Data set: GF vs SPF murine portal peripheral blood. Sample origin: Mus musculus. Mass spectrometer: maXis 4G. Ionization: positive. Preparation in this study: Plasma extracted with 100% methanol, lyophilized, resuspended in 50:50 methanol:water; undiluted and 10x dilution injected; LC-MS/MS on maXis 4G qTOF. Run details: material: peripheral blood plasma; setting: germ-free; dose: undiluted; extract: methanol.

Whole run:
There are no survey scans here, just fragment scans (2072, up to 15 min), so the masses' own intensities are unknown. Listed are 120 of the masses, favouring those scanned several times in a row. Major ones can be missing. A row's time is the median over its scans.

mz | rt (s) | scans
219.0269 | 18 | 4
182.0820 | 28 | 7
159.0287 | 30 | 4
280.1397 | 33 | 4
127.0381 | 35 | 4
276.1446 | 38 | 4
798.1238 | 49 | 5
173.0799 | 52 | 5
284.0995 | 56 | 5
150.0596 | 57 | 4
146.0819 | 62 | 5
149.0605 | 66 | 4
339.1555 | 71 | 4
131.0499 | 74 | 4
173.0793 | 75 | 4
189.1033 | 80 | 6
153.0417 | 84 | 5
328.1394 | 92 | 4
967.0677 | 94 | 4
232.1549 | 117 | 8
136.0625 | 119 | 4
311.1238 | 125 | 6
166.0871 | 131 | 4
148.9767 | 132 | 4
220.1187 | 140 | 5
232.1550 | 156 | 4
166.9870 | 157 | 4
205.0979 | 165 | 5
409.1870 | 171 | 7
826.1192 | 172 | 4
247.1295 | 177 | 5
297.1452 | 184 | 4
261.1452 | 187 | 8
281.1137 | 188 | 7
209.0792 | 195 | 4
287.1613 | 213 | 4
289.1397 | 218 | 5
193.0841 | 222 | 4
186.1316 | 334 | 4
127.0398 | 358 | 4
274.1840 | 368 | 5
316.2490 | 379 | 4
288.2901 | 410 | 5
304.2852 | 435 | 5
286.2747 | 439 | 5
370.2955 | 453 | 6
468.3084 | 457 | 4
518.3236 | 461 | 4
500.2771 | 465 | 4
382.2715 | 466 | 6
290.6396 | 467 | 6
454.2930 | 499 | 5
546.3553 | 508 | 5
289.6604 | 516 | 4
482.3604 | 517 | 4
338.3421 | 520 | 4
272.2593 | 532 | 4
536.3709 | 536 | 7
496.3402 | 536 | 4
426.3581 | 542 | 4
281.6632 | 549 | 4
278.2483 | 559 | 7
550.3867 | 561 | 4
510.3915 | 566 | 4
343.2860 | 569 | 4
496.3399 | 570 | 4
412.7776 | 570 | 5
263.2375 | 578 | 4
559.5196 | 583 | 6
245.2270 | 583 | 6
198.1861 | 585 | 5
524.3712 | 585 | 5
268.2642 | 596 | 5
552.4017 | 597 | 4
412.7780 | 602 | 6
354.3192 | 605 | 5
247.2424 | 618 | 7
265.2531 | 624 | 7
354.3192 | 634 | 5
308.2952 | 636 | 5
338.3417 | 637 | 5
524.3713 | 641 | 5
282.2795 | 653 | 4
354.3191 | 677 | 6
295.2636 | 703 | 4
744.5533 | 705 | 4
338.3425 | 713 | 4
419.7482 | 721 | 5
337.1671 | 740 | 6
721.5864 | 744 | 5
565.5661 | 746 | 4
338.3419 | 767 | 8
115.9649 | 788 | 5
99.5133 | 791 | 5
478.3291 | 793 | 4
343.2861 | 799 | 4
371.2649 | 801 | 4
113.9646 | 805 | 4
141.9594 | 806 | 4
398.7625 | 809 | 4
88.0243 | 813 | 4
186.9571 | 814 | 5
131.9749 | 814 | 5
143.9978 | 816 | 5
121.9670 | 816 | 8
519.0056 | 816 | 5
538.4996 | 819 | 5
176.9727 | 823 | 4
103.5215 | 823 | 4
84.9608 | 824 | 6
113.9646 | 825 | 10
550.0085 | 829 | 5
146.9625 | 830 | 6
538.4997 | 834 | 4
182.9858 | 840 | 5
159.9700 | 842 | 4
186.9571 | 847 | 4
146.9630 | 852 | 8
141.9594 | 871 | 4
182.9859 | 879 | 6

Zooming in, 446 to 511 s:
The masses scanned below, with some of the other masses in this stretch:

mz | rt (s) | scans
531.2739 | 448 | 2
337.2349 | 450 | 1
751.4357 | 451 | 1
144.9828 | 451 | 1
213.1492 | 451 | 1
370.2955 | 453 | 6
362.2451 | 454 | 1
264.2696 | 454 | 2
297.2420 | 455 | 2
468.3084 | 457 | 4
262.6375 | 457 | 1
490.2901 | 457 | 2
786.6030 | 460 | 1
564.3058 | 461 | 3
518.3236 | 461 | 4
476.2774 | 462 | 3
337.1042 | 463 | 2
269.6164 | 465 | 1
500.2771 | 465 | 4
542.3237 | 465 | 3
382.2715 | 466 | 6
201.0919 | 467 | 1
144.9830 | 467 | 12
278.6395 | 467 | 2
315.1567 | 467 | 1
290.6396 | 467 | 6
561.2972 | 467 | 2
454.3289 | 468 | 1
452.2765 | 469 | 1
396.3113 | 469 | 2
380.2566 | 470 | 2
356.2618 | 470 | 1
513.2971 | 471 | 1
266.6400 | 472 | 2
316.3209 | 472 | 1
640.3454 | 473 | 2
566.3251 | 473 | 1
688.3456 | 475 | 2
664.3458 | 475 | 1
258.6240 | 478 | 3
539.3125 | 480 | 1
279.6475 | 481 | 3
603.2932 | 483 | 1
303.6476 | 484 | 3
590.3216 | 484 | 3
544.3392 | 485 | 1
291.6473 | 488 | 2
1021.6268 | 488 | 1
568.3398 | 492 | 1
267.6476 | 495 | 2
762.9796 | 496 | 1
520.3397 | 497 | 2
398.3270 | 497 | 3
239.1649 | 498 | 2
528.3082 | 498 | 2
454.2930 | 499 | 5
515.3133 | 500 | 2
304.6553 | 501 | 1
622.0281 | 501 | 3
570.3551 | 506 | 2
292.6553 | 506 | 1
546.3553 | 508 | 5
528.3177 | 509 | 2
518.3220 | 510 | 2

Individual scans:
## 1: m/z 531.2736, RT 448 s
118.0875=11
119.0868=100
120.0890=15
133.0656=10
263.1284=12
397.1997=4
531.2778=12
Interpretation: Small ions: 119.0868 C9H11+, 118.0875 C5H12NO2+.

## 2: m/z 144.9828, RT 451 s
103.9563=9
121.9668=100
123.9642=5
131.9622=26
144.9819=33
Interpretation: Reads as chromium adduct ion (CrC2H7NO3+). This scan alone may not settle the call. Estimated probability 0.84.

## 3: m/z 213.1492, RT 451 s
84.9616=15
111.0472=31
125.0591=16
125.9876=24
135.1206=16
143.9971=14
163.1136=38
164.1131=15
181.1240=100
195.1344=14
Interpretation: Ion formula probably C12H21O3+. Some main peaks are unassigned, so the spectrum may be mixed.

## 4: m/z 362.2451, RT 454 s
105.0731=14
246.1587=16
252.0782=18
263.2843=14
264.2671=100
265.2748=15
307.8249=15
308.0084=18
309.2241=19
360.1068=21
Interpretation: Ion formula probably C18H37NO4P+. Some main peaks are unassigned, so the spectrum may be mixed.

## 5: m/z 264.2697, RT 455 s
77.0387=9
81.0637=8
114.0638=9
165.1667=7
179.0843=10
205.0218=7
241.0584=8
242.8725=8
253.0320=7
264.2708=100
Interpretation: Ion formula probably C18H34N+. Possibly formed in the source.

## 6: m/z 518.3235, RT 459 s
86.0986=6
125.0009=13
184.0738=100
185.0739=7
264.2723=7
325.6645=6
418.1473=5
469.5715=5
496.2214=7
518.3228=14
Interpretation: Tentatively the lipid LPC 18:3 (C26H48NO7P, [M+H]+). Estimated probability 0.58.
Peak formulas, by exact mass:
- m/z 518.3228 precursor
- m/z 184.0738 C5H15NO4P+
- m/z 125.0009 C2H6O4P+

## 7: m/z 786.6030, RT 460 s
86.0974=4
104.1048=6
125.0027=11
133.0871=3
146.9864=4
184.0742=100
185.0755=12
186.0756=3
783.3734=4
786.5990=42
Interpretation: The ion is C44H85NO8P+. Estimated probability 0.99.
Peak formulas, by exact mass:
- m/z 786.5990 precursor
- m/z 184.0742 C5H15NO4P+

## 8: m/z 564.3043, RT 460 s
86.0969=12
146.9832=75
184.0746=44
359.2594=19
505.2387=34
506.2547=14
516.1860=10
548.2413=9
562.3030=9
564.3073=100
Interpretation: Tentatively the lipid LPC 20:5 (C28H48NO7P, [M+Na]+). This scan alone may not settle the call. Estimated probability 0.69.
Peak formulas, by exact mass:
- m/z 146.9832 C2H5NaO4P+
- m/z 86.0969 C5H12N+

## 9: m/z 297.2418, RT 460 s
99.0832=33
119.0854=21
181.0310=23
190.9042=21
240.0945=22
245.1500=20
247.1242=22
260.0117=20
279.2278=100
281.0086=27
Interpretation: Ion formula probably C18H33O3+. Some main peaks are unassigned, so the spectrum may be mixed.

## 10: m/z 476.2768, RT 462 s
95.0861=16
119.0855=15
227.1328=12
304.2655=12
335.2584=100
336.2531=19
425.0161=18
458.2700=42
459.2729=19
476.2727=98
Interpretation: Mass differences fit H2O to 458.2700, C2H8NO4P to 335.2584. Small ions: 119.0855 C9H11+, 95.0861 C7H11+.

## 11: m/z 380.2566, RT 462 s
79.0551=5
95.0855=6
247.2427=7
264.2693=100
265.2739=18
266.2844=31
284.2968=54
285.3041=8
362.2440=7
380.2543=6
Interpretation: Tentatively the lipid SPBP 18:1;O2 (C18H38NO5P, [M+H]+). Some main peaks are unassigned, so the spectrum may be mixed.

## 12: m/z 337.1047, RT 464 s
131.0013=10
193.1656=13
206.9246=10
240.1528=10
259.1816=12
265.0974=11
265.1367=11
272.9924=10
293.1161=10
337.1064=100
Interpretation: Ion formula probably C18H18NaO5+.

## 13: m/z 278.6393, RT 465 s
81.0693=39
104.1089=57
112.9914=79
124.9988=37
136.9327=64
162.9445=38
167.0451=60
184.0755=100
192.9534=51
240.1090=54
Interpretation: No confident match or formula.

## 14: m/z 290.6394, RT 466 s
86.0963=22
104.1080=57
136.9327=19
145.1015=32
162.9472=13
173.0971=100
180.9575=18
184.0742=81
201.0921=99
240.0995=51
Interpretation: Small ions: 86.0963 C5H12N+.

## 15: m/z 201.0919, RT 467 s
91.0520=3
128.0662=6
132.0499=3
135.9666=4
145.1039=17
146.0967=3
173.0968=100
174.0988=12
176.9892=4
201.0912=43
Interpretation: Ion formula probably C13H13O2+. This scan alone may not settle the call. Estimated probability 0.85.
Peak formulas, by exact mass:
- m/z 201.0912 precursor
- m/z 173.0968 C12H13O+ loss of CO

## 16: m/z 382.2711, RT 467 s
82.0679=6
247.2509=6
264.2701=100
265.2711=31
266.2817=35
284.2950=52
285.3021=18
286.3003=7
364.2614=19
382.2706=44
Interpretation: The ion is C18H41NO5P+. This scan alone may not settle the call.

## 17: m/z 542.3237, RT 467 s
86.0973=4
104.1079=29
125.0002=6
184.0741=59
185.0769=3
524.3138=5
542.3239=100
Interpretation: Appears at about the same time as scan 8, and the two masses fit one molecule, C28H48NO7P, as [M+Na]+ there and [M+H]+ here. [M+H]+ of LPC 20:5, C28H48NO7P (rule-based lipid annotation).
Peak formulas, by exact mass:
- m/z 542.3239 precursor
- m/z 184.0741 C5H15NO4P+
- m/z 125.0002 C2H6O4P+
- m/z 104.1079 C5H14NO+
- m/z 86.0973 C5H12N+

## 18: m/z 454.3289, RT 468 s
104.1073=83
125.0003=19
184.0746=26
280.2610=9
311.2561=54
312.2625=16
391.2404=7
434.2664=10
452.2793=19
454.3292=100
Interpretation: Tentatively the lipid LPC O-14:0 (C22H48NO6P, [M+H]+). This scan alone may not settle the call. Estimated probability 0.52.
Peak formulas, by exact mass:
- m/z 454.3292 precursor
- m/z 184.0746 C5H15NO4P+
- m/z 125.0003 C2H6O4P+
- m/z 104.1073 C5H14NO+

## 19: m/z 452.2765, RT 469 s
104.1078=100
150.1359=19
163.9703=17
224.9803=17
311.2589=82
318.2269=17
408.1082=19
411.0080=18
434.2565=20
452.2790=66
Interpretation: Fragments are those of a lysophosphatidylethanolamine. Mass fits LPE 16:1, C21H42NO7P, as [M+H]+. Double-bond position and branching are not determined.
Peak formulas, by exact mass:
- m/z 452.2790 precursor
- m/z 311.2589 C19H35O3+ loss of C2H8NO4P

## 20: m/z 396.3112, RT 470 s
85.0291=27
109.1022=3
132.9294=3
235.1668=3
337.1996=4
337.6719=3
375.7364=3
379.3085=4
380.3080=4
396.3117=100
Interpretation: Ion formula probably C23H42NO4+. Estimated probability 0.90.
Peak formulas, by exact mass:
- m/z 396.3117 precursor
- m/z 379.3085 C23H41NO3+•
- m/z 109.1022 C8H13+
- m/z 85.0291 C4H5O2+

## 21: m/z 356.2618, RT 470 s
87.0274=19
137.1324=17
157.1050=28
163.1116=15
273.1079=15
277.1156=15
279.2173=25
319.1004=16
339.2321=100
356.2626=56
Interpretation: Unassigned.

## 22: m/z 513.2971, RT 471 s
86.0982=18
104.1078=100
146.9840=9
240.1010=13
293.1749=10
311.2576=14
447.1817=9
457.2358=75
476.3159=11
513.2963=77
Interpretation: Mass differences fit C4H8 to 457.2358. Small ions: 104.1078 C5H14NO+. Possible markers: 104.1078 (choline).

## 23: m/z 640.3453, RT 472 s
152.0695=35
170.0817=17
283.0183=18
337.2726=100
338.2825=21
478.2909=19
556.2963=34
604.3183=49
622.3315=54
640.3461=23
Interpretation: Ion formula probably C29H55NO12P+.

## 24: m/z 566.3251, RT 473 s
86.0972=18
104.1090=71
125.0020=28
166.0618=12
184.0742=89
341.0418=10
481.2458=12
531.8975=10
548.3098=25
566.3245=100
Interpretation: Tentatively the lipid PC 22:5 (C30H50NO8P, [M+H-H2O]+).

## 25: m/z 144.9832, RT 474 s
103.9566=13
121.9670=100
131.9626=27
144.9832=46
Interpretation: Ion formula probably C5H2N2NaS+. The call may need more than this one scan. Some main peaks are unassigned, so the spectrum may be mixed.

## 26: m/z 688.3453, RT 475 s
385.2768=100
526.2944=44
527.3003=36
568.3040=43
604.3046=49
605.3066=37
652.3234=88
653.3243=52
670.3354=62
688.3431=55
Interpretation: Formula only (level 4): C34H44F3N7O5, [M+H]+.
Peak formulas, by exact mass:
- m/z 688.3431 precursor
- m/z 670.3354 C34H43F3N7O4+ loss of H2O
- m/z 652.3234 C34H41F3N7O3+ loss of 2 H2O
- m/z 526.2944 C28H35F3N7+ loss of C6H10O5

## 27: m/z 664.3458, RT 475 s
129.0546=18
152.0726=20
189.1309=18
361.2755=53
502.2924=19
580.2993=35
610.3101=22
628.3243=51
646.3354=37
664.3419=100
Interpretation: Not annotated.

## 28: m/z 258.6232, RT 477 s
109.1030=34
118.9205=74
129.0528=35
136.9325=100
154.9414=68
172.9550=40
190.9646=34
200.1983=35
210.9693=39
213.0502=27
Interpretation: Likely inorganic or metal-containing ion. This scan alone may not settle the call. Estimated probability 0.78.

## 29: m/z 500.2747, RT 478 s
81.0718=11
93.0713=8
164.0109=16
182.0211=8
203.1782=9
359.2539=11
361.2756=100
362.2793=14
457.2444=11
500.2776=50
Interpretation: Tentatively the lipid LPE 18:2 (C23H44NO7P, [M+Na]+). This ion alone may not settle the call. Estimated probability 0.56.
Peak formulas, by exact mass:
- m/z 500.2776 precursor
- m/z 93.0713 C7H9+

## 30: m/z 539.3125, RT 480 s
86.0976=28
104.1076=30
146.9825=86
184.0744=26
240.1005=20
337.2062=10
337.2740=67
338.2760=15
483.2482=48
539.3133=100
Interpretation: Small ions: 104.1076 C5H14NO+, 86.0976 C5H12N+. Possible markers: 104.1076 (choline).

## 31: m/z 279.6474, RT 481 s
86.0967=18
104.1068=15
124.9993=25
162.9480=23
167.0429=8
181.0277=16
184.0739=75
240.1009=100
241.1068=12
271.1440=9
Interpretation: Unknown.

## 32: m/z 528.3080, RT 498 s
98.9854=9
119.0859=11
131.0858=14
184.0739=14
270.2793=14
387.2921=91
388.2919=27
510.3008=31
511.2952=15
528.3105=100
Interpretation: The ion is C27H47NO7P+. Estimated probability 0.98.
Peak formulas, by exact mass:
- m/z 528.3105 precursor
- m/z 510.3008 C27H45NO6P+ loss of H2O
- m/z 387.2921 C25H39O3+ loss of C2H8NO4P
- m/z 184.0739 C5H15NO4P+
- m/z 131.0858 C10H11+
- m/z 119.0859 C9H11+
- m/z 98.9854 H4O4P+

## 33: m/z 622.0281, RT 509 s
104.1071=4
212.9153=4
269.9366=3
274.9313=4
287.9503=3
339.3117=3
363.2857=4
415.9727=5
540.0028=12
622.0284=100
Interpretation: Small ions: 104.1071 C5H14NO+. Possible markers: 104.1071 (choline).

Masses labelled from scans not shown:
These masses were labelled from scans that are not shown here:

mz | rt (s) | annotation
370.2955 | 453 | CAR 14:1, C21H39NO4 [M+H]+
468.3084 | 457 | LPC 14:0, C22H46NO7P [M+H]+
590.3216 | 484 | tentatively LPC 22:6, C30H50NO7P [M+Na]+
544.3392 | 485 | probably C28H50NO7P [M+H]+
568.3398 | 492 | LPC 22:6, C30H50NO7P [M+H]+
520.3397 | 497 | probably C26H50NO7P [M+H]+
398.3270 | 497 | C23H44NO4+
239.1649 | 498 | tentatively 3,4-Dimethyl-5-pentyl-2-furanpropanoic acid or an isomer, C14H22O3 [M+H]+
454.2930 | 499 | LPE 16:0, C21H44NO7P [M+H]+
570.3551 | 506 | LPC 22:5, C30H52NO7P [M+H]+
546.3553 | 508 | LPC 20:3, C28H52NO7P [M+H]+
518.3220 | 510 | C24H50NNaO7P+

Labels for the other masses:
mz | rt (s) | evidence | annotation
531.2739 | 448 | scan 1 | not assigned
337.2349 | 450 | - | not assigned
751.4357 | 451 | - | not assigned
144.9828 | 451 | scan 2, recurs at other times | probably a chromium adduct ion (perhaps background, or a peak's tail)
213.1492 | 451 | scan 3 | tentatively C12H21O3+ (the spectrum may be mixed)
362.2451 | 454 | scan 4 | tentatively C18H37NO4P+ (the spectrum may be mixed)
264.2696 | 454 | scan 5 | tentatively C18H34N+
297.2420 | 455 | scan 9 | tentatively C18H33O3+ (the spectrum may be mixed)
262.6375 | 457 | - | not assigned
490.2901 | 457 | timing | probably [M+Na]+ of the molecule that gives 468.3084 (LPC 14:0)
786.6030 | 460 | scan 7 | C44H85NO8P+
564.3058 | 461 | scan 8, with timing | probably [M+Na]+ of the molecule that gives 542.3237 (LPC 20:5)
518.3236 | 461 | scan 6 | tentatively LPC 18:3, C26H48NO7P [M+H]+
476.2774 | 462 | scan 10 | not assigned
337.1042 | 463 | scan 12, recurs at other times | tentatively C18H18NaO5+ (perhaps background, or a peak's tail)
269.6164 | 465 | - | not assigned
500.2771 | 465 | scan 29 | tentatively LPE 18:2, C23H44NO7P [M+Na]+
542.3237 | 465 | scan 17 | LPC 20:5, C28H48NO7P [M+H]+
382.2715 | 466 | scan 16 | probably C18H41NO5P+
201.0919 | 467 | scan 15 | tentatively C13H13O2+
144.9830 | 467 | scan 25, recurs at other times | tentatively C5H2N2NaS+ (the spectrum may be mixed) (perhaps background, or a peak's tail)
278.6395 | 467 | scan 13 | not assigned
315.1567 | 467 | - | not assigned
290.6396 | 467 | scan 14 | not assigned
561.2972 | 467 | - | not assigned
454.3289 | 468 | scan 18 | tentatively LPC O-14:0, C22H48NO6P [M+H]+
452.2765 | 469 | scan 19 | LPE 16:1, C21H42NO7P [M+H]+
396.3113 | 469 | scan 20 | tentatively C23H42NO4+
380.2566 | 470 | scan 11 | tentatively SPBP 18:1;O2, C18H38NO5P [M+H]+ (the spectrum may be mixed)
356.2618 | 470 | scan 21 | not assigned
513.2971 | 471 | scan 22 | not assigned
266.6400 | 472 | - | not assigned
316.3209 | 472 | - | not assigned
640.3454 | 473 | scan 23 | tentatively C29H55NO12P+
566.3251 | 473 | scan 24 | tentatively PC 22:5, C30H50NO8P [M+H-H2O]+
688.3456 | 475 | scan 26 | probably C34H44F3N7O5 [M+H]+
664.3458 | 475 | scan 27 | not assigned
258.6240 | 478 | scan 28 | probably an inorganic or metal-containing ion
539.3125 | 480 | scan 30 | not assigned
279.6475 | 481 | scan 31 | not assigned
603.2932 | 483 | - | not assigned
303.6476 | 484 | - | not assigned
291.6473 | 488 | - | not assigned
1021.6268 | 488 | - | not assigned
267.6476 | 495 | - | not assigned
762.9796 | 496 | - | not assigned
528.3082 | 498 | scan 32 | C27H47NO7P+
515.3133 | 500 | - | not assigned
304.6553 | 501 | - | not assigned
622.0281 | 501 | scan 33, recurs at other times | not assigned (perhaps background, or a peak's tail)
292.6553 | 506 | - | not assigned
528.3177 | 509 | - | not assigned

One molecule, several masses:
- At 457 s, 2 masses probably come from one molecule, LPC 14:0 (C22H46NO7P): 468.3084 [M+H]+ and 490.2901 [M+Na]+.
- At 465 s, 2 masses probably come from one molecule, LPC 20:5 (C28H48NO7P): 542.3237 [M+H]+ and 564.3058 [M+Na]+.